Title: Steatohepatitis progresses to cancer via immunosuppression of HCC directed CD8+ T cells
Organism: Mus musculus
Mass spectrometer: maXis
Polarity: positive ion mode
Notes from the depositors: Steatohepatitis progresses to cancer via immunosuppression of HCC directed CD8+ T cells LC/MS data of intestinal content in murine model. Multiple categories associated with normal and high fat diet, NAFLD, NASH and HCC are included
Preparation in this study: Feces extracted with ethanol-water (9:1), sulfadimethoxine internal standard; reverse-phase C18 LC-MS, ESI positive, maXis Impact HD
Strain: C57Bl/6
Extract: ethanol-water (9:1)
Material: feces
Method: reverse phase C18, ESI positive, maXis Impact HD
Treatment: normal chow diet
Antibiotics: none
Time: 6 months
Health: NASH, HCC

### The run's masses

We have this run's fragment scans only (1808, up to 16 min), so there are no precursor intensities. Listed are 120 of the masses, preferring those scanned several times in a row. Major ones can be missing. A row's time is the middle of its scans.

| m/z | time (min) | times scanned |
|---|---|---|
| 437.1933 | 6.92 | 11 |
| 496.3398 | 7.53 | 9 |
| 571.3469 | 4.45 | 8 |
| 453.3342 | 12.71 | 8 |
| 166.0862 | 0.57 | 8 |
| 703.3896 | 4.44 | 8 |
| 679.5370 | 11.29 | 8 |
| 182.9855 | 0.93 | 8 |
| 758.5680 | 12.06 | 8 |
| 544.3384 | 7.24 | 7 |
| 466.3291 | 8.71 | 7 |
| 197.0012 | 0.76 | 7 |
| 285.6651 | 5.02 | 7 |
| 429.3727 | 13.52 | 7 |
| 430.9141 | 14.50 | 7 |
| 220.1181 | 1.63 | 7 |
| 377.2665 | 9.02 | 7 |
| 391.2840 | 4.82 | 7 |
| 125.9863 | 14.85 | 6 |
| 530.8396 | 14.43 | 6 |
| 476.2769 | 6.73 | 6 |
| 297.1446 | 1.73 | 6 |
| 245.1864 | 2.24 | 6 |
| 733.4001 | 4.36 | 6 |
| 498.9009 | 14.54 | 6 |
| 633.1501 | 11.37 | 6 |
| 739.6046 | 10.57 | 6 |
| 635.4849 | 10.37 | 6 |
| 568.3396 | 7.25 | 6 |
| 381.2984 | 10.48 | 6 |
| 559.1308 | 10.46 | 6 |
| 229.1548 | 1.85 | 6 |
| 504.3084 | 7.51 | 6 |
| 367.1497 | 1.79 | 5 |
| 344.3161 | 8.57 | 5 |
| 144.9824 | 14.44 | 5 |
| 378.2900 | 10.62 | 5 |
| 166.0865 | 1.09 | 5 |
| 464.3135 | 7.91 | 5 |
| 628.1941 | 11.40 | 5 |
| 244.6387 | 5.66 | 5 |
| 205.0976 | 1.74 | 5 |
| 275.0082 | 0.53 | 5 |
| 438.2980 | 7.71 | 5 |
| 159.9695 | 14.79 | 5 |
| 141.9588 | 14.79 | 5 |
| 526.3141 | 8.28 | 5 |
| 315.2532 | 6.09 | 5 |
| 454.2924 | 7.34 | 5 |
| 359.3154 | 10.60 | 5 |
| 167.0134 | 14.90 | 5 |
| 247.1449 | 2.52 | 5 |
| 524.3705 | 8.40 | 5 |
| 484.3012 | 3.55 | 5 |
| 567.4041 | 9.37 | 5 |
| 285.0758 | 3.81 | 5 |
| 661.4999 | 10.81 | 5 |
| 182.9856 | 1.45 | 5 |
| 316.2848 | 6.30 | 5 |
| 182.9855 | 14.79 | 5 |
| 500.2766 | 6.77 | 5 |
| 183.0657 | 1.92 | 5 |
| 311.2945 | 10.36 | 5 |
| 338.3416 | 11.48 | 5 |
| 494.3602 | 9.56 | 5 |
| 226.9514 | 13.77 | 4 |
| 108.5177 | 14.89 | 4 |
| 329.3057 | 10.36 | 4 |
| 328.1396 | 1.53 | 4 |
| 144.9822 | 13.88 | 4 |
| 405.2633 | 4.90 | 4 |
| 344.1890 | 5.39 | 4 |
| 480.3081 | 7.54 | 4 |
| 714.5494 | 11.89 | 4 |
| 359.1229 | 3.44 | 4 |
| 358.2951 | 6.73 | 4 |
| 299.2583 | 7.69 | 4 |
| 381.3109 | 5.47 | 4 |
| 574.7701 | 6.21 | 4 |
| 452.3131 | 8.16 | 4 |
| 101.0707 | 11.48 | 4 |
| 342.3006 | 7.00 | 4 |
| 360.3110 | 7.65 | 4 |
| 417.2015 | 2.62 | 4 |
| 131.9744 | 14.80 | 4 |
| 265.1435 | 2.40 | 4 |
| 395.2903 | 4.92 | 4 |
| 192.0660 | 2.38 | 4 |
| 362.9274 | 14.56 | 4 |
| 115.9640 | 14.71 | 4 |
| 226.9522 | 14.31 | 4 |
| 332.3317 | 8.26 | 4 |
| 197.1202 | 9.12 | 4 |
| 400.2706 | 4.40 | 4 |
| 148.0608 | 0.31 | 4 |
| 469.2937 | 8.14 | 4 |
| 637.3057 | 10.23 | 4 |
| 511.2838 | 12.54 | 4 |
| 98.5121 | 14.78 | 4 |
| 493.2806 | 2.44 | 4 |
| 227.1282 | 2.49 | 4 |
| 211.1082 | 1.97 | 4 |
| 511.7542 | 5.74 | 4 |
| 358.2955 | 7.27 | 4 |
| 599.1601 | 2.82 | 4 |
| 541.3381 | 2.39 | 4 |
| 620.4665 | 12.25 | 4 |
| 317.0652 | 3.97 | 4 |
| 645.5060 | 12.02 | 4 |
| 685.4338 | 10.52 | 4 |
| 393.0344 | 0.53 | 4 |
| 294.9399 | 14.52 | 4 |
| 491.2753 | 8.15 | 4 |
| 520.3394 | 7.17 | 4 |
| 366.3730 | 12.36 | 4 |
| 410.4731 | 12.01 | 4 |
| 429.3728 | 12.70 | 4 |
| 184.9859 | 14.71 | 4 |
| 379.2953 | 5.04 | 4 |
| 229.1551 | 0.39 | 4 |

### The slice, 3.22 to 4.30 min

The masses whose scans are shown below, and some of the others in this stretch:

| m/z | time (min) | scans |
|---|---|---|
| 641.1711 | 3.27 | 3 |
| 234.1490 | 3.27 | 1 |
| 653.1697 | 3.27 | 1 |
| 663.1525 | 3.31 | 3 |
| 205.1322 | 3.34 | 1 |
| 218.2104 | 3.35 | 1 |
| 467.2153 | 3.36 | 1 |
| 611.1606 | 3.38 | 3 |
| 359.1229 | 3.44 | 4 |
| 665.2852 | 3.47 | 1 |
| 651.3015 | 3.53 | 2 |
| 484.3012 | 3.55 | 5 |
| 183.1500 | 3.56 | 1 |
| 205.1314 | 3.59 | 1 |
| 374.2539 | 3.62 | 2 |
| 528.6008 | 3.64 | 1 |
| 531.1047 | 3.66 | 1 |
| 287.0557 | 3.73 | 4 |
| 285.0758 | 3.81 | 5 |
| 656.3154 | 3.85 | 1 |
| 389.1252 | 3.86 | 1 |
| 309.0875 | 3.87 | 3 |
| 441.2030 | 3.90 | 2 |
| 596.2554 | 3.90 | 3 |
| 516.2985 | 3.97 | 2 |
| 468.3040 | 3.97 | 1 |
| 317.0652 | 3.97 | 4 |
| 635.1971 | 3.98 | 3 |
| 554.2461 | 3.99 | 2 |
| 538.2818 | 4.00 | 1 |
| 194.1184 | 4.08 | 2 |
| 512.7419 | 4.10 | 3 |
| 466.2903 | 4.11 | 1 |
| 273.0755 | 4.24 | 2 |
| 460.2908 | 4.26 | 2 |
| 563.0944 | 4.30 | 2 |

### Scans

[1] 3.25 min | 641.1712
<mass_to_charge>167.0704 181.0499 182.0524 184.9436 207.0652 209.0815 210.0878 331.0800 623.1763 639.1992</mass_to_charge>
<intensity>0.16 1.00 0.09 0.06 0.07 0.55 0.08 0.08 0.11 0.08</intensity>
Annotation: Tentative composition C28H33O17+. (p = 0.66).
Annotated peaks: m/z 167.0704 C9H11O3+ | m/z 181.0499 C9H9O4+ | m/z 207.0652 C11H11O4+ | m/z 209.0815 C11H13O4+ | m/z 331.0800 C17H15O7+

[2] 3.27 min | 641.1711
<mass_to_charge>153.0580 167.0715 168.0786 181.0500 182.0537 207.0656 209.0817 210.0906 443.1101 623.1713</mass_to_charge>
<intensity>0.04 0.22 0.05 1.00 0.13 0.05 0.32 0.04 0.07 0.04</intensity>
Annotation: Tentative composition C28H33O17+. (p = 0.67).
Annotated peaks: m/z 167.0715 C9H11O3+ | m/z 181.0500 C9H9O4+ | m/z 207.0656 C11H11O4+ | m/z 209.0817 C11H13O4+ | m/z 443.1101 C26H19O7+

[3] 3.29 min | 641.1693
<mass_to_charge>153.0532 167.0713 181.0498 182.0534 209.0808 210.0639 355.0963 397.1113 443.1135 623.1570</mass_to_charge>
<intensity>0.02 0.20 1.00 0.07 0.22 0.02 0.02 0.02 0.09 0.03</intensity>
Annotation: Tentative composition C28H33O17+. (p = 0.67).
Annotated peaks: m/z 167.0713 C9H11O3+ | m/z 181.0498 C9H9O4+ | m/z 209.0808 C11H13O4+

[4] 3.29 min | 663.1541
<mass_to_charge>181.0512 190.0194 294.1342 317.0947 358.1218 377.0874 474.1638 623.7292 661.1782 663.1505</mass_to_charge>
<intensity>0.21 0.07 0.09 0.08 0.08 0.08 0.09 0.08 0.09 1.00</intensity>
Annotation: Tentative composition C28H32NaO17+. A better scan would help confirm this. (p = 0.73).
Annotated peaks: m/z 181.0512 C9H9O4+ | m/z 663.1505 C28H32NaO17+ precursor

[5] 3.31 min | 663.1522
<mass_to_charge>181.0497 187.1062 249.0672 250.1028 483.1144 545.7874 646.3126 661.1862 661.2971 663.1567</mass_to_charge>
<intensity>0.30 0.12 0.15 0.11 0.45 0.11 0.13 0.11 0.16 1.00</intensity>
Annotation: Tentative composition C28H32NaO17+. (p = 0.59).
Annotated peaks: m/z 181.0497 C9H9O4+ | m/z 663.1567 C28H32NaO17+ precursor

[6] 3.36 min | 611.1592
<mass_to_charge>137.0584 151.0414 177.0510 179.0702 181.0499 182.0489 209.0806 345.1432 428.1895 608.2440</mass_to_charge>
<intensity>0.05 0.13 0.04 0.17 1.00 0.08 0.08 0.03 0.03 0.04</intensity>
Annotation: Tentative composition C27H31O16+. (p = 0.59).
Annotated peaks: m/z 137.0584 C8H9O2+ | m/z 179.0702 C10H11O3+ | m/z 181.0499 C9H9O4+ | m/z 209.0806 C11H13O4+

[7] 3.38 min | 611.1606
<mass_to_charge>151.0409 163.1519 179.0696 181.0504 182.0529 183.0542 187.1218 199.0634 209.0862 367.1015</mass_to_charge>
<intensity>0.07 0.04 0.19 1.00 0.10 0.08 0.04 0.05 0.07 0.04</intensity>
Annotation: Tentative composition C27H31O16+. (p = 0.83).
Annotated peaks: m/z 179.0696 C10H11O3+ | m/z 181.0504 C9H9O4+ | m/z 367.1015 C17H19O9+

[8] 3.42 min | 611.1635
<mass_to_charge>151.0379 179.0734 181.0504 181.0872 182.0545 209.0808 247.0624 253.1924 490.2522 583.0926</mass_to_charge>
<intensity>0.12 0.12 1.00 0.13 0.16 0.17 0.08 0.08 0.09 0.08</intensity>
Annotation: Tentative composition C27H31O16+. (p = 0.57).
Annotated peaks: m/z 151.0379 C8H7O3+ | m/z 181.0504 C9H9O4+ | m/z 181.0872 C10H13O3+ | m/z 209.0808 C11H13O4+ | m/z 247.0624 C13H11O5+ | m/z 253.1924 C19H25+

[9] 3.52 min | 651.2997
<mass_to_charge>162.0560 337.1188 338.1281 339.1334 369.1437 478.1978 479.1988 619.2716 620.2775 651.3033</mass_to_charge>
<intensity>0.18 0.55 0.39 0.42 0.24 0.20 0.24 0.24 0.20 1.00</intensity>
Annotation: Ion C34H43N4O9+, likely [M+H]+ of C34H42N4O9; structure open. A better scan would help confirm this. (p = 0.73).
Annotated peaks: m/z 162.0560 C9H8NO2+ | m/z 338.1281 C22H16N3O+ | m/z 479.1988 C23H31N2O9+ (loss of C11H12N2) | m/z 619.2716 C33H39N4O8+ (loss of CH4O) | m/z 651.3033 C34H43N4O9+ precursor
Possible structures for C34H42N4O9 [M+H]+ (probability): COC(=O)C1C(=O)c2c([nH]c(CC3NC(=O)C(C)=C3CCO)c2C)C1c1[nH]c(CC2NC(=O)C(CCO)=C2C)c(C)c1CCC(=O)O (in silico) 12% | other 88%

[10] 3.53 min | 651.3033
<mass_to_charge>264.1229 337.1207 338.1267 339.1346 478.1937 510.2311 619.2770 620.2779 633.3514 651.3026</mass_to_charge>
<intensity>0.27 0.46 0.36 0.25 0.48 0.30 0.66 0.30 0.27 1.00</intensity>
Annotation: Ion C34H43N4O9+, likely [M+H]+ of C34H42N4O9; structure open. A better scan would help confirm this. (p = 0.76).
Annotated peaks: m/z 264.1229 C14H18NO4+ | m/z 619.2770 C33H39N4O8+ (loss of CH4O) | m/z 651.3026 C34H43N4O9+ precursor
Possible structures for C34H42N4O9 [M+H]+ (probability): COC(=O)C1C(=O)c2c([nH]c(CC3NC(=O)C(C)=C3CCO)c2C)C1c1[nH]c(CC2NC(=O)C(CCO)=C2C)c(C)c1CCC(=O)O (in silico) 12% | other 88%

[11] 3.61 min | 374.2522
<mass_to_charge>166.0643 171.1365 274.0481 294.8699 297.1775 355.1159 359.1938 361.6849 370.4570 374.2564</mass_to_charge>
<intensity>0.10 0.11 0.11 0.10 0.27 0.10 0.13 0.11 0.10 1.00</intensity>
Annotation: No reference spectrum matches. No confident formula.

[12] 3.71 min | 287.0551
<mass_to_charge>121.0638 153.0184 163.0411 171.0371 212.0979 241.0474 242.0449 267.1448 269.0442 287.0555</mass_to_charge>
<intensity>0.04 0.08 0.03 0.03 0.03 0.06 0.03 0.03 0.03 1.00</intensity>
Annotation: The ion is C15H11O6+.

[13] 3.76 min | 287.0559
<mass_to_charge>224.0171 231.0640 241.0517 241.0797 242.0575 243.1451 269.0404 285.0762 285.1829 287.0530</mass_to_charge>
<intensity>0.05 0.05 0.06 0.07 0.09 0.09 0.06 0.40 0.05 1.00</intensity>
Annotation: Tentative composition C15H11O6+.

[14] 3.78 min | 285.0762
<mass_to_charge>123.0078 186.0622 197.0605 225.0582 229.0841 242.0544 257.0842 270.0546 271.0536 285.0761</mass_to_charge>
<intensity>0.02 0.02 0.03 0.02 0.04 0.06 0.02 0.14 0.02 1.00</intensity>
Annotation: Ion C16H13O5+, likely [M+H]+ of C16H12O5; structure open.

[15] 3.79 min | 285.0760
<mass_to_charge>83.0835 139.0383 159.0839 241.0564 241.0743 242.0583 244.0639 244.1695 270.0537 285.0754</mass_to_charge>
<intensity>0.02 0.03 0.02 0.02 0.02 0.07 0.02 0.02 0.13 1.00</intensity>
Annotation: Ion C16H13O5+, likely [M+H]+ of C16H12O5; structure open. (p = 0.88).
Annotated peaks: m/z 139.0383 C7H7O3+ (loss of C9H6O2) | m/z 285.0754 C16H13O5+ precursor

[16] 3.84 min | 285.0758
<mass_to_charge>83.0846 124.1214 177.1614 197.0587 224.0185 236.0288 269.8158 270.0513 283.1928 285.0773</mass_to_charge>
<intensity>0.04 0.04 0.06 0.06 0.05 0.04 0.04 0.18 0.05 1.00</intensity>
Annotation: Tentative composition C16H13O5+.

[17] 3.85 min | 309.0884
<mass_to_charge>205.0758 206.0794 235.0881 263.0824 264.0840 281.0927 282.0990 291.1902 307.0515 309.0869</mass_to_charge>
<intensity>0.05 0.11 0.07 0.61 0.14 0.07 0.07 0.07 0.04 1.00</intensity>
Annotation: Ion C17H13N2O4+, likely [M+H]+ of C17H12N2O4; structure open. A better scan would help confirm this. (p = 0.80).
Annotated peaks: m/z 205.0758 C14H9N2+ (loss of C3H4O4) | m/z 235.0881 C15H11N2O+ (loss of C2H2O3) | m/z 263.0824 C16H11N2O2+ (loss of CH2O2) | m/z 281.0927 C16H13N2O3+ (loss of CO) | m/z 309.0869 C17H13N2O4+ precursor
Possible structures for C17H12N2O4 [M+H]+ (probability): Flazin, O=C(O)c1cc2c([nH]c3ccccc32)c(-c2ccc(CO)o2)n1 34% | other 66%

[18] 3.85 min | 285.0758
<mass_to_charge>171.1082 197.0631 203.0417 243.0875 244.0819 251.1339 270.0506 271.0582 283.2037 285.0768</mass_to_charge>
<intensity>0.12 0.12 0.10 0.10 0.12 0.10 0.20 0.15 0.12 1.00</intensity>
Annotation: Tentative composition C16H13O5+.

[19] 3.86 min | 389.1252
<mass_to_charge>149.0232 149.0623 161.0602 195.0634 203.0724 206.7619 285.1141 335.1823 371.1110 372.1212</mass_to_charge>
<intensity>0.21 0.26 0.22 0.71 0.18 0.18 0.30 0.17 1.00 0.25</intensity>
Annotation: Tentative composition C20H21O8+. A better scan would help confirm this. Some main peaks are unassigned, so the spectrum may be mixed.

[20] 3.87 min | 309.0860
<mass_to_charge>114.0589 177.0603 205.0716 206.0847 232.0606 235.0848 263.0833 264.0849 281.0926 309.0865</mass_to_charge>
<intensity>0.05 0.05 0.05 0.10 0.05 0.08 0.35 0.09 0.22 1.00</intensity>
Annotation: Ion C17H13N2O4+, likely [M+H]+ of C17H12N2O4; structure open. (p = 0.86).
Annotated peaks: m/z 232.0606 C12H10NO4+ (loss of C5H3N) | m/z 235.0848 C15H11N2O+ (loss of C2H2O3) | m/z 263.0833 C16H11N2O2+ (loss of CH2O2) | m/z 281.0926 C16H13N2O3+ (loss of CO) | m/z 309.0865 C17H13N2O4+ precursor
Possible structures for C17H12N2O4 [M+H]+ (probability): Flazin, O=C(O)c1cc2c([nH]c3ccccc32)c(-c2ccc(CO)o2)n1 47% | other 53%

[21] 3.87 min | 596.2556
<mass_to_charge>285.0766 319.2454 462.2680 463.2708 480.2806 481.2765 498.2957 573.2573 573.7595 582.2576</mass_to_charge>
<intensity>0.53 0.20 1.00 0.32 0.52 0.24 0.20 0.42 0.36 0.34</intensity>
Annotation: Ion C26H46NO10S2+, likely [M+H]+ of C26H45NO10S2; structure open. (p = 0.74).
Annotated peaks: m/z 481.2765 C26H41O8+
Possible structures for C26H45NO10S2 [M+H]+ (probability): 3-Sulfocholyltaurine, CC(CCC(=O)NCCS(=O)(=O)O)C1CCC2C3C(O)CC4CC(OS(=O)(=O)O)CCC4(C)C3CC(O)C12C 28% | CC(CCC(=O)NCCS(=O)(=O)O)C1CCC2C3C(OS(=O)(=O)O)CC4CC(O)CCC4(C)C3CC(O)C12C 5% | other 67%

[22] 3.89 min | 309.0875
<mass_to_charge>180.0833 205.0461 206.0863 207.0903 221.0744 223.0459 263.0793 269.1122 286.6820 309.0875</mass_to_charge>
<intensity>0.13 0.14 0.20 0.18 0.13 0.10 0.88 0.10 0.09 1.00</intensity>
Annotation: Ion C17H13N2O4+, likely [M+H]+ of C17H12N2O4; structure open. A better scan would help confirm this. (p = 0.80).
Annotated peaks: m/z 207.0903 C14H11N2+ (loss of C3H2O4) | m/z 263.0793 C16H11N2O2+ (loss of CH2O2) | m/z 309.0875 C17H13N2O4+ precursor
Possible structures for C17H12N2O4 [M+H]+ (probability): Flazin, O=C(O)c1cc2c([nH]c3ccccc32)c(-c2ccc(CO)o2)n1 34% | other 66%

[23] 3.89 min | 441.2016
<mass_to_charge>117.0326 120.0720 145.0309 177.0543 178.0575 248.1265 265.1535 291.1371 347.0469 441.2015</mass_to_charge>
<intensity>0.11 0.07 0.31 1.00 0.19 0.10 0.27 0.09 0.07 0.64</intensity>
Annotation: Likely Diferuloyl putrescine, COc1cc(C=CC(=O)NCCCCNC(=O)C=Cc2ccc(O)c(OC)c2)ccc1O or a close isomer (C24H28N2O6, [M+H]+). (p = 0.82).
Annotated peaks: m/z 117.0326 C8H5O+ | m/z 177.0543 C10H9O3+ | m/z 248.1265 C14H18NO3+ (loss of C10H11NO3) | m/z 265.1535 C14H21N2O3+ (loss of C10H8O3) | m/z 291.1371 C20H19O2+ (loss of C4H10N2O4) | m/z 441.2015 C24H29N2O6+ precursor
Possible structures for C24H28N2O6 [M+H]+ (probability): Diferuloyl putrescine, COc1cc(C=CC(=O)NCCCCNC(=O)C=Cc2ccc(O)c(OC)c2)ccc1O 48% | COc1cc(C=CC(=O)N(CCCCN)C(=O)C=Cc2ccc(O)c(OC)c2)ccc1O 5% | COc1ccc(C=CC(=O)NCCCCNC(=O)C=Cc2ccc(O)c(OC)c2)cc1O (in silico) 3% | other 44%

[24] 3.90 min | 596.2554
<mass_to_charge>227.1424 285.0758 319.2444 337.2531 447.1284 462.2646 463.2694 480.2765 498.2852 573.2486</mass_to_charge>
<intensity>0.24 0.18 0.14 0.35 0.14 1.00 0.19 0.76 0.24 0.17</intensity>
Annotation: Tentatively 3-Sulfocholyltaurine, CC(CCC(=O)NCCS(=O)(=O)O)C1CCC2C3C(O)CC4CC(OS(=O)(=O)O)CCC4(C)C3CC(O)C12C or a related isomer (C26H45NO10S2, [M+H]+). (p = 0.51).
Annotated peaks: m/z 227.1424 C16H19O+ | m/z 447.1284 C19H27O10S+ | m/z 498.2852 C26H44NO6S+ (loss of H2O4S)
Possible structures for C26H45NO10S2 [M+H]+ (probability): 3-Sulfocholyltaurine, CC(CCC(=O)NCCS(=O)(=O)O)C1CCC2C3C(O)CC4CC(OS(=O)(=O)O)CCC4(C)C3CC(O)C12C 39% | CC(CCC(=O)NCCS(=O)(=O)O)C1CCC2C3C(OS(=O)(=O)O)CC4CC(O)CCC4(C)C3CC(O)C12C 7% | other 54%

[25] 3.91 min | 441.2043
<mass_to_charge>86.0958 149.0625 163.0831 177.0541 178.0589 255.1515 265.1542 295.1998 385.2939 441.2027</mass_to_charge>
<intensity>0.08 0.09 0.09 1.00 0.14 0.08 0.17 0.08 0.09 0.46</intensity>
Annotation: Likely Diferuloyl putrescine, COc1cc(C=CC(=O)NCCCCNC(=O)C=Cc2ccc(O)c(OC)c2)ccc1O or a close isomer (C24H28N2O6, [M+H]+). (p = 0.75).
Annotated peaks: m/z 86.0958 C5H12N+ | m/z 177.0541 C10H9O3+ | m/z 255.1515 C16H19N2O+ (loss of C8H10O5) | m/z 265.1542 C14H21N2O3+ (loss of C10H8O3) | m/z 441.2027 C24H29N2O6+ precursor
Possible structures for C24H28N2O6 [M+H]+ (probability): Diferuloyl putrescine, COc1cc(C=CC(=O)NCCCCNC(=O)C=Cc2ccc(O)c(OC)c2)ccc1O 32% | COc1ccc(C=CC(=O)NCCCCNC(=O)C=Cc2ccc(OC)c(O)c2)cc1O 9% | other 59%

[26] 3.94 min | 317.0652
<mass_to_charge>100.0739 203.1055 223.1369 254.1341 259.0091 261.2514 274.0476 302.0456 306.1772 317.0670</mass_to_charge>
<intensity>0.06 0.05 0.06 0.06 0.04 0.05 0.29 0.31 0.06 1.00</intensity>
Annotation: Tentative composition C16H13O7+.

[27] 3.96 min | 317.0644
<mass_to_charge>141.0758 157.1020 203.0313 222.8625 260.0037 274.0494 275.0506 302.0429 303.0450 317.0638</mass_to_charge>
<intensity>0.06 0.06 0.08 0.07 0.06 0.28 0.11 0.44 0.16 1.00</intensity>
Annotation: The ion is C16H13O7+.

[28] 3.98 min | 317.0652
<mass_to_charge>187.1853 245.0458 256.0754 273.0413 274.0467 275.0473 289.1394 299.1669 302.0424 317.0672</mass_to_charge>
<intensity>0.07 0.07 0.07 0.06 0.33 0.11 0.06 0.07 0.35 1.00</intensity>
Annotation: Tentative composition C16H13O7+.

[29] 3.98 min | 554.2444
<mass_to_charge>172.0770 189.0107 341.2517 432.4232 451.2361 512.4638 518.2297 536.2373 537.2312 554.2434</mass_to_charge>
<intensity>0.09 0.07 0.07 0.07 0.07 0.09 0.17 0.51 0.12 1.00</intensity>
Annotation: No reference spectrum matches. Tentative formulas, best first: C27H42NO7P2+, score 0.21. Mass differences fit H2O to 536.2373.

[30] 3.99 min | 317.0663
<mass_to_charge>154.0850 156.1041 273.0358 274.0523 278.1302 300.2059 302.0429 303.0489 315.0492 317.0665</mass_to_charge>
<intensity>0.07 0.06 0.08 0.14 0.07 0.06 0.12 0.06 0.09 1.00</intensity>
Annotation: Tentative composition C16H13O7+.

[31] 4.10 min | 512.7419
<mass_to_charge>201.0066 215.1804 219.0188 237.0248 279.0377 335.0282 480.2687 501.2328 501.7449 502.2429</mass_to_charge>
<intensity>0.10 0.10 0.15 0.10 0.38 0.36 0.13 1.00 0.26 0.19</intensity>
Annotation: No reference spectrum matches. No confident formula.

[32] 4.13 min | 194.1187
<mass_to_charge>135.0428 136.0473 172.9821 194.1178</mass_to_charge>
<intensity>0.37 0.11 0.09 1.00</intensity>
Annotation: Tentative composition C11H16NO2+. (p = 0.71).
Annotated peaks: m/z 135.0428 C8H7O2+ (loss of C3H9N) | m/z 194.1178 C11H16NO2+ precursor

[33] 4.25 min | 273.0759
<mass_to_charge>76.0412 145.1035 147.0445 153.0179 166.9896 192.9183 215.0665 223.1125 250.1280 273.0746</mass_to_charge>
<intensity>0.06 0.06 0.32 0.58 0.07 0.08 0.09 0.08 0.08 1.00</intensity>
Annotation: Ion C15H13O5+, likely [M+H]+ of C15H12O5; structure open. (p = 0.80).
Annotated peaks: m/z 147.0445 C9H7O2+ (loss of C6H6O3) | m/z 153.0179 C7H5O4+ (loss of C8H8O) | m/z 273.0746 C15H13O5+ precursor
Possible structures for C15H12O5 [M+H]+ (probability): Naringenin chalcone, O=C(C=Cc1ccc(O)cc1)c1c(O)cc(O)cc1O 26% | other 74%

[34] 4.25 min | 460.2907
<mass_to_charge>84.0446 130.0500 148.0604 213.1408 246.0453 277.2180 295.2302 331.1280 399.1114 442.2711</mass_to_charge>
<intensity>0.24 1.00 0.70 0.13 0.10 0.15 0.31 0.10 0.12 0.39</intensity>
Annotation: Tentative composition C23H42NO8+. A better scan would help confirm this. (p = 0.71).
Annotated peaks: m/z 84.0446 C4H6NO+ | m/z 130.0500 C5H8NO3+ | m/z 148.0604 C5H10NO4+ | m/z 277.2180 C18H29O2+ (loss of C5H13NO6)

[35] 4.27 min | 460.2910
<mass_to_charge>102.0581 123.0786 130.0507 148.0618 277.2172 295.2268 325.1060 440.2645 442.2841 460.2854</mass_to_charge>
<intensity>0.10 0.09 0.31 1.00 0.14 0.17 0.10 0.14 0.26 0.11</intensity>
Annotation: Tentative composition C23H42NO8+. A better scan would help confirm this. (p = 0.72).
Annotated peaks: m/z 130.0507 C5H8NO3+ | m/z 148.0618 C5H10NO4+ | m/z 277.2172 C18H29O2+ (loss of C5H13NO6) | m/z 295.2268 C18H31O3+ (loss of C5H11NO5) | m/z 442.2841 C23H40NO7+ (loss of H2O) | m/z 460.2854 C23H42NO8+ precursor

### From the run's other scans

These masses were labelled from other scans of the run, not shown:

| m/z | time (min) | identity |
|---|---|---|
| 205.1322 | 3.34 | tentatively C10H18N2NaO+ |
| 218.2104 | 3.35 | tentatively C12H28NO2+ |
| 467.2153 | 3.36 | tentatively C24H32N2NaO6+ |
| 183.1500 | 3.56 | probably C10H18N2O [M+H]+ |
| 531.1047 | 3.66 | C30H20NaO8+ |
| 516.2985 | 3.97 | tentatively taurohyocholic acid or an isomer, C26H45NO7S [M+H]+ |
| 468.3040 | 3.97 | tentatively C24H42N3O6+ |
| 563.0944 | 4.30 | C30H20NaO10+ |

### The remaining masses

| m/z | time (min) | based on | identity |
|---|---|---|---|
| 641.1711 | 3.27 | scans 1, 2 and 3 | tentatively C28H33O17+ |
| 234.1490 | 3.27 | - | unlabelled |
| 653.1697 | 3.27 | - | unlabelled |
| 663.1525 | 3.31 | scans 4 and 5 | tentatively C28H32NaO17+ |
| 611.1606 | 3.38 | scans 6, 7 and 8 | tentatively C27H31O16+ |
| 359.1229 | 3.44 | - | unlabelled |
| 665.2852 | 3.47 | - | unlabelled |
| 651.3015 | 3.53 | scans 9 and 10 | probably C34H42N4O9 [M+H]+ |
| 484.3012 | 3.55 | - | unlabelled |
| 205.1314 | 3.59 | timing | probably [M+Na]+ of the molecule that gives 183.1500 (C10H18N2O) |
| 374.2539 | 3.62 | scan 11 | unlabelled |
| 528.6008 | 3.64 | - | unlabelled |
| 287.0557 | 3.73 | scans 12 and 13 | probably C15H11O6+ |
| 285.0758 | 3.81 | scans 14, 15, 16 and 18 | probably C16H12O5 [M+H]+ |
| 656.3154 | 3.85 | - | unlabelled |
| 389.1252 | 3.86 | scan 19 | tentatively C20H21O8+ (the spectrum may be mixed) |
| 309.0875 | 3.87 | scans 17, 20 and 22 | probably C17H12N2O4 [M+H]+ |
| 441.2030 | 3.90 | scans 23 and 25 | likely Diferuloyl putrescine or an isomer, C24H28N2O6 [M+H]+ |
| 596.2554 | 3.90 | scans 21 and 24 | tentatively 3-Sulfocholyltaurine or an isomer, C26H45NO10S2 [M+H]+ |
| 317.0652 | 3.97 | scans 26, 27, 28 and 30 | tentatively C16H13O7+ |
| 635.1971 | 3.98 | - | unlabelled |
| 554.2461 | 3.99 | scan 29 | unlabelled |
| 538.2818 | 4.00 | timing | probably [M+Na]+ of the molecule that gives 516.2985 (tentatively taurohyocholic acid or an isomer) |
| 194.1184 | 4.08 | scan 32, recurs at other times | tentatively C11H16NO2+ (perhaps background, or a peak's tail) |
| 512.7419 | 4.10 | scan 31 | unlabelled |
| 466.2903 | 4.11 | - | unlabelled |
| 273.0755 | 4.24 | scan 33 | probably C15H12O5 [M+H]+ |
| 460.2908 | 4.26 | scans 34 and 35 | tentatively C23H42NO8+ |

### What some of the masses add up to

- At 3.56 min, 2 masses probably come from one molecule, C10H18N2O: 183.1500 [M+H]+ and 205.1314 [M+Na]+.
- At 3.97 min, 2 masses probably come from one molecule, tentatively taurohyocholic acid or an isomer (C26H45NO7S): 516.2985 [M+H]+ and 538.2818 [M+Na]+.